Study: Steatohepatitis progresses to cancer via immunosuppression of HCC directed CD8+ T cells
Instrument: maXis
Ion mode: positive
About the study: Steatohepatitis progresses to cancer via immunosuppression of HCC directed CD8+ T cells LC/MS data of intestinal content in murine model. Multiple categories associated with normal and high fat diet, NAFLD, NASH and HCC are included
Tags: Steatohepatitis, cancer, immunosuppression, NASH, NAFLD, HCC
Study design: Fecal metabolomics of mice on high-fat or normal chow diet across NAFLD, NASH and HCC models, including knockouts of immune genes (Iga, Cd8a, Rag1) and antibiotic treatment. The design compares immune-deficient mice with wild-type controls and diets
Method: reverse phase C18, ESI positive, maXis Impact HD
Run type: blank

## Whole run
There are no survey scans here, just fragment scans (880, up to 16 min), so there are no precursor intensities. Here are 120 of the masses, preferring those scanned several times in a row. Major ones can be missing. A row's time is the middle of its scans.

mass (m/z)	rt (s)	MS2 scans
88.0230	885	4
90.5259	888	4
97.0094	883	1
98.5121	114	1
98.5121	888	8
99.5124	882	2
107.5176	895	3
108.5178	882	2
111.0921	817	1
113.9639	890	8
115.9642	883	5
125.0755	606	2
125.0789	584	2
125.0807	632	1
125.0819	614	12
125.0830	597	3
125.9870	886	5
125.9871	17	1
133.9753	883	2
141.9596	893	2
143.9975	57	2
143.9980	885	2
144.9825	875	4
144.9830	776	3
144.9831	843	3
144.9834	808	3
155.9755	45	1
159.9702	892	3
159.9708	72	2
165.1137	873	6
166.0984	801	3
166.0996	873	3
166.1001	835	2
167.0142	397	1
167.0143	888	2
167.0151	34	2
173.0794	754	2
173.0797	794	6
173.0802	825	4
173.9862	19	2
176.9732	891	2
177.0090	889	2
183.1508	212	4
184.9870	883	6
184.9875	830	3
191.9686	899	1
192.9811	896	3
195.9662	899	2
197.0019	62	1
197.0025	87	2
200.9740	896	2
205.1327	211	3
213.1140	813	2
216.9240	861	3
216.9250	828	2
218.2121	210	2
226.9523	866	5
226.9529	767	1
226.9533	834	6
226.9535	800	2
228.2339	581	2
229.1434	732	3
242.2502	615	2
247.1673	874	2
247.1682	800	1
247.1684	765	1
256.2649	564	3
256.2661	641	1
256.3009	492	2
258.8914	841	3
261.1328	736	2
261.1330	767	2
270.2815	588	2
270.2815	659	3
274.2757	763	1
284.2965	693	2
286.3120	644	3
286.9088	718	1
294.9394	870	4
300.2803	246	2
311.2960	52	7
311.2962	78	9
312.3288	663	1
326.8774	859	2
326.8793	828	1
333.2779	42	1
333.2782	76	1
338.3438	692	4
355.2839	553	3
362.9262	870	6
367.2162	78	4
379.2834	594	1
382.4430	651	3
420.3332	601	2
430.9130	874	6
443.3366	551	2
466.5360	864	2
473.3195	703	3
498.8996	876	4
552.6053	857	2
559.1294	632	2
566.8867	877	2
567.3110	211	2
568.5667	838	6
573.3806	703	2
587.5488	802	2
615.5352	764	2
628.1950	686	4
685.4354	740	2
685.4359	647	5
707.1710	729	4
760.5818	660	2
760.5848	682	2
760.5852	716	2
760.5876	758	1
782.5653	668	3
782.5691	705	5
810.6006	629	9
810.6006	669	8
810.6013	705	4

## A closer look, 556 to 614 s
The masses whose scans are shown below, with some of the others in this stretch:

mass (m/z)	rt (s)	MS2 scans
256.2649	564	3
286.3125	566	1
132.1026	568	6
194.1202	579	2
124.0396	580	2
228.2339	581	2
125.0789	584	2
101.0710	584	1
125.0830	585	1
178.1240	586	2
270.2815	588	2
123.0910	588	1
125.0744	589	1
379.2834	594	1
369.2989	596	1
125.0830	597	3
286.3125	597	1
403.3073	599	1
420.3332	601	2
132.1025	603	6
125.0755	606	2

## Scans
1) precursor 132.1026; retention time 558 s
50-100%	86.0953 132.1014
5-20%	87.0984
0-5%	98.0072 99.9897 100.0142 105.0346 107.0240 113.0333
Ion C6H14NO2+, likely [M+H]+ of C6H13NO2; structure open. Class: Carboxylic acids and derivatives. This scan alone may not settle the call.
Structure candidates for C6H13NO2 [M+H]+, most likely first:
  Leucine, CC(C)CC(N)C(=O)O, p=45%
  Isoleucine, CCC(C)C(N)C(=O)O, p=7%
  none of these, p=48%
Assigned peaks:
  m/z 86.0953 C5H12N+ (loss of CH2O2)
  m/z 132.1014 precursor

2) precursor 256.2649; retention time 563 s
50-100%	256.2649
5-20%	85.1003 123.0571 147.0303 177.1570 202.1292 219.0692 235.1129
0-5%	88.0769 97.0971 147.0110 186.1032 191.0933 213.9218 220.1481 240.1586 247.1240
Ion formula probably C16H34NO+. This scan alone may not settle the call.

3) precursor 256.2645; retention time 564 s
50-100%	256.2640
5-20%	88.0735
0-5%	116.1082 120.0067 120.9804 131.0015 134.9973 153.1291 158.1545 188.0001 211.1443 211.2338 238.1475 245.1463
Ion formula probably C16H34NO+. This scan alone may not settle the call.

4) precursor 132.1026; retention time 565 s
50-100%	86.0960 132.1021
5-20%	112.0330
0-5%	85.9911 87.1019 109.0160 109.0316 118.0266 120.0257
Ion C6H14NO2+, likely [M+H]+ of C6H13NO2; structure open. Class: Carboxylic acids and derivatives. This scan alone may not settle the call.
Structure candidates for C6H13NO2 [M+H]+, most likely first:
  Leucine, CC(C)CC(N)C(=O)O, p=41%
  Isoleucine, CCC(C)C(N)C(=O)O, p=8%
  none of these, p=51%
Assigned peaks:
  m/z 86.0960 C5H12N+ (loss of CH2O2)
  m/z 132.1021 precursor

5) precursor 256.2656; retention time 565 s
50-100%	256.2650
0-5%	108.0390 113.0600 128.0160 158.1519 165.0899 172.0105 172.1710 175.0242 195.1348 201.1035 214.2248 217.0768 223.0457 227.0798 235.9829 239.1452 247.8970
Ion formula probably C16H34NO+. This scan alone may not settle the call.

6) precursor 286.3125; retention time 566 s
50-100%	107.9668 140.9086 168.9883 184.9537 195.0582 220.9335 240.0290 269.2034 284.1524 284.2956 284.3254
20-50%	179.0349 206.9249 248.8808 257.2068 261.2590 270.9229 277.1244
Ion formula probably C18H40NO+. This scan alone may not settle the call.

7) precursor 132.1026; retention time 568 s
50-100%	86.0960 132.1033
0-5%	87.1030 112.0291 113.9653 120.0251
[M+H]+ of C6H13NO2; a weak lead is Leucine, CC(C)CC(N)C(=O)O or something close to it. Class: Carboxylic acids and derivatives.
Assigned peaks:
  m/z 86.0960 C5H12N+ (loss of CH2O2)
  m/z 132.1033 precursor

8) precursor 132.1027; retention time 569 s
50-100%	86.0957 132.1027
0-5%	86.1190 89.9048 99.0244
Ion C6H14NO2+, likely [M+H]+ of C6H13NO2; structure open. Class: Carboxylic acids and derivatives.
Structure candidates for C6H13NO2 [M+H]+, most likely first:
  Isoleucine, CCC(C)C(N)C(=O)O, p=26%
  Leucine, CC(C)CC(N)C(=O)O, p=7%
  none of these, p=67%
Assigned peaks:
  m/z 86.0957 C5H12N+ (loss of CH2O2)
  m/z 132.1027 precursor

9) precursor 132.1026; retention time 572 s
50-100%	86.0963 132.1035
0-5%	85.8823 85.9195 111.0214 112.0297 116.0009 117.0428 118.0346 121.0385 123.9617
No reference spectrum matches. Formula candidates: C6H14NO2+ 0.22. Losses from the precursor: CH2O2 to 86.0963. By mass alone: 86.0963 C5H12N+. Possible markers: 86.0963 (leucine or isoleucine immonium).

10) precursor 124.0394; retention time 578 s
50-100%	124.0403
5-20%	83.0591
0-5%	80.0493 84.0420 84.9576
Ion formula C6H6NO2+; adduct and structure open. This scan alone may not settle the call.

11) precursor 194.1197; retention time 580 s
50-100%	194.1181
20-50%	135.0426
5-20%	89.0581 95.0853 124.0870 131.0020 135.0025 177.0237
Ion formula probably C11H16NO2+. This scan alone may not settle the call.
Assigned peaks:
  m/z 95.0853 C7H11+ (loss of C4H5NO2)
  m/z 135.0426 C8H7O2+ (loss of C3H9N)
  m/z 194.1181 precursor

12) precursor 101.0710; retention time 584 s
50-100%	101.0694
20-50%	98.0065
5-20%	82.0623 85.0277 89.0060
Ion formula probably C4H9N2O+. This scan alone may not settle the call.

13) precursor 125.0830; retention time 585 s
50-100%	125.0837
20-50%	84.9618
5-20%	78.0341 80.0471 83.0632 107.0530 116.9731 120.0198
Ion formula probably C5H9N4+. This scan alone may not settle the call.

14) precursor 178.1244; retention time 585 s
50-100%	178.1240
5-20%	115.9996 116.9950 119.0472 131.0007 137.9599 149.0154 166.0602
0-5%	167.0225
Ion formula probably C11H16NO+. This scan alone may not settle the call.

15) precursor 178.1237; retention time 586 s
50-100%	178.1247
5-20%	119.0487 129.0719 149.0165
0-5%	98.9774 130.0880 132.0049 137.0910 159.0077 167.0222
Ion formula probably C11H16NO+. This scan alone may not settle the call.

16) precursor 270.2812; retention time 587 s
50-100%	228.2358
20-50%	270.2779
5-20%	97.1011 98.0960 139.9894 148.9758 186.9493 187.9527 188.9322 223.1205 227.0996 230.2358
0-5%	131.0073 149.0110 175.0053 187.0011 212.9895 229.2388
Ion formula C17H36NO+; adduct and structure open. This scan alone may not settle the call. Some main peaks are unassigned, so the spectrum may be mixed.

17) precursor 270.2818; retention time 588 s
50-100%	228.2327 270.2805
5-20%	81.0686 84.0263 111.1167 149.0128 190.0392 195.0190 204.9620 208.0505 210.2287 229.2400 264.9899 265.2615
Ion formula probably C17H36NO+. This scan alone may not settle the call.
Structure candidates for C17H35NO [M+H]+, most likely first:
  N-propyltetradecanamide, CCCCCCCCCCCCCC(=O)NCCC, p=14%
  N-(propan-2-yl)tetradecanamide, CCCCCCCCCCCCCC(=O)NC(C)C, p=3%
  none of these, p=83%
Assigned peaks:
  m/z 81.0686 C6H9+
  m/z 111.1167 C8H15+
  m/z 228.2327 C14H30NO+ (loss of C3H6)
  m/z 270.2805 precursor

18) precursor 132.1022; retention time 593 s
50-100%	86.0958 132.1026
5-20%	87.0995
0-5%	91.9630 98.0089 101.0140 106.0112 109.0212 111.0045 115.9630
Ion C6H14NO2+, likely [M+H]+ of C6H13NO2; structure open. Class: Carboxylic acids and derivatives. This scan alone may not settle the call.
Structure candidates for C6H13NO2 [M+H]+, most likely first:
  Leucine, CC(C)CC(N)C(=O)O, p=23%
  none of these, p=77%
Assigned peaks:
  m/z 86.0958 C5H12N+ (loss of CH2O2)
  m/z 132.1026 precursor

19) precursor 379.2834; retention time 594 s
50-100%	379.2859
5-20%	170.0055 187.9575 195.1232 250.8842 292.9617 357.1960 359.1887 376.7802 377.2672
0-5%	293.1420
Ion formula probably C21H40NaO4+. This scan alone may not settle the call.

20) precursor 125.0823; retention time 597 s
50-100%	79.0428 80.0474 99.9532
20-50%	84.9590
Ion formula probably C5H9N4+. This scan alone may not settle the call.

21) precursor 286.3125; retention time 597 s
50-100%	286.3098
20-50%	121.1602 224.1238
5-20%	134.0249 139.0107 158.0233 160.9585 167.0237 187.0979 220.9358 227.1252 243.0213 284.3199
Ion formula probably C18H40NO+. This scan alone may not settle the call. Some main peaks are unassigned, so the spectrum may be mixed.

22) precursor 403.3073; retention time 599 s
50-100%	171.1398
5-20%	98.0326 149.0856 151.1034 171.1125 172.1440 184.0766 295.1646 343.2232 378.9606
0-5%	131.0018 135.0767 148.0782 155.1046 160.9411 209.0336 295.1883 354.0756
Ion formula probably C22H43O6+. This scan alone may not settle the call. Some main peaks are unassigned, so the spectrum may be mixed.

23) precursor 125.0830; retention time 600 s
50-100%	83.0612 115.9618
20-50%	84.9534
Ion formula probably C5H9N4+. This scan alone may not settle the call.

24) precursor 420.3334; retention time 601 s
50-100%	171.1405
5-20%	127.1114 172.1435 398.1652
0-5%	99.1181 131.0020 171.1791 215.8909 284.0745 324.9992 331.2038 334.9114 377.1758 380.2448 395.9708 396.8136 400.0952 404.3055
Ion formula probably C22H46NO6+. This scan alone may not settle the call. Some main peaks are unassigned, so the spectrum may be mixed.

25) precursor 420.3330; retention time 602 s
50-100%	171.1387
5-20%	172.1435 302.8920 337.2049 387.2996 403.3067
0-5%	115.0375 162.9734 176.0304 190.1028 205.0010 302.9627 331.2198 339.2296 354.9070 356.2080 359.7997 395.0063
Likely Triethylene glycol bis(2-ethylhexanoate), CCCCC(CC)C(=O)OCCOCCOCCOC(=O)C(CC)CCCC or a close isomer (C22H42O6, [M+NH4]+). This scan alone may not settle the call.
Structure candidates for C22H42O6 [M+NH4]+, most likely first:
  Triethylene glycol bis(2-ethylhexanoate), CCCCC(CC)C(=O)OCCOCCOCCOC(=O)C(CC)CCCC, p=33%
  none of these, p=67%
Assigned peaks:
  m/z 171.1387 C10H19O2+
  m/z 403.3067 C22H43O6+ (loss of NH3)

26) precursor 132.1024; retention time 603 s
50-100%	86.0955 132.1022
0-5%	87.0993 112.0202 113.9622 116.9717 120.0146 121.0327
[M+H]+ of C6H13NO2; a weak lead is Leucine, CC(C)CC(N)C(=O)O or something close to it. Class: Carboxylic acids and derivatives.
Assigned peaks:
  m/z 86.0955 C5H12N+ (loss of CH2O2)
  m/z 132.1022 precursor

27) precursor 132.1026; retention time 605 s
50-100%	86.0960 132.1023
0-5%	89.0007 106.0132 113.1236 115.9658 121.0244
[M+H]+ of C6H13NO2; a weak lead is Leucine, CC(C)CC(N)C(=O)O or something close to it. Class: Carboxylic acids and derivatives.
Assigned peaks:
  m/z 86.0960 C5H12N+ (loss of CH2O2)
  m/z 132.1023 precursor

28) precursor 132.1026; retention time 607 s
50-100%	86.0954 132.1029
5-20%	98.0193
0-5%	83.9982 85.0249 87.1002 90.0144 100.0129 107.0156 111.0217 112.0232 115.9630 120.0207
Ion C6H14NO2+, likely [M+H]+ of C6H13NO2; structure open. Class: Carboxylic acids and derivatives. This scan alone may not settle the call.
Structure candidates for C6H13NO2 [M+H]+, most likely first:
  Isoleucine, CCC(C)C(N)C(=O)O, p=15%
  Leucine, CC(C)CC(N)C(=O)O, p=5%
  none of these, p=80%
Assigned peaks:
  m/z 86.0954 C5H12N+ (loss of CH2O2)
  m/z 132.1029 precursor

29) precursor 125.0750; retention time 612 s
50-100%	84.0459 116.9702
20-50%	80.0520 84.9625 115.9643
Likely inorganic or metal-containing ion. This scan alone may not settle the call.

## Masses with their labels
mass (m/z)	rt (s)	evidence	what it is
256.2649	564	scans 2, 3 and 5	tentatively C16H34NO+
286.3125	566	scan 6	tentatively C18H40NO+
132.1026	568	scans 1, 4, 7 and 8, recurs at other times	tentatively Leucine or an isomer, C6H13NO2 [M+H]+ (perhaps background, or a peak's tail)
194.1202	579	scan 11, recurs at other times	tentatively C11H16NO2+ (perhaps background, or a peak's tail)
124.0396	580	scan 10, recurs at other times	probably C6H6NO2+ (perhaps background, or a peak's tail)
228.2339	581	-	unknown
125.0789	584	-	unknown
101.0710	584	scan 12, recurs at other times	tentatively C4H9N2O+ (perhaps background, or a peak's tail)
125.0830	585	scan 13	tentatively C5H9N4+
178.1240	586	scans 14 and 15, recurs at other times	tentatively C11H16NO+ (perhaps background, or a peak's tail)
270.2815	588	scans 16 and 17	probably C17H36NO+ (the spectrum may be mixed)
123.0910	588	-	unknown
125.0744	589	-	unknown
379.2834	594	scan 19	tentatively C21H40NaO4+
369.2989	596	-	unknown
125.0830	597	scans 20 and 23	tentatively C5H9N4+
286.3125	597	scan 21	tentatively C18H40NO+ (the spectrum may be mixed)
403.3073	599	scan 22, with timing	probably [M+H]+ of the molecule that gives 420.3332 (likely Triethylene glycol bis(2-ethylhexanoate) or an isomer), usually a lab contaminant
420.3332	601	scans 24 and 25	likely Triethylene glycol bis(2-ethylhexanoate) or an isomer, C22H42O6 [M+NH4]+, usually a lab contaminant
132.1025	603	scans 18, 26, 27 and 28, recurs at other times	tentatively Leucine or an isomer, C6H13NO2 [M+H]+ (perhaps background, or a peak's tail)
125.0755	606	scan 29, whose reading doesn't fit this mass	unknown

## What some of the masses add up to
- At 601 s, 2 masses probably come from one molecule, likely Triethylene glycol bis(2-ethylhexanoate) or an isomer (C22H42O6), usually a lab contaminant: 420.3332 [M+NH4]+ and 403.3073 [M+H]+.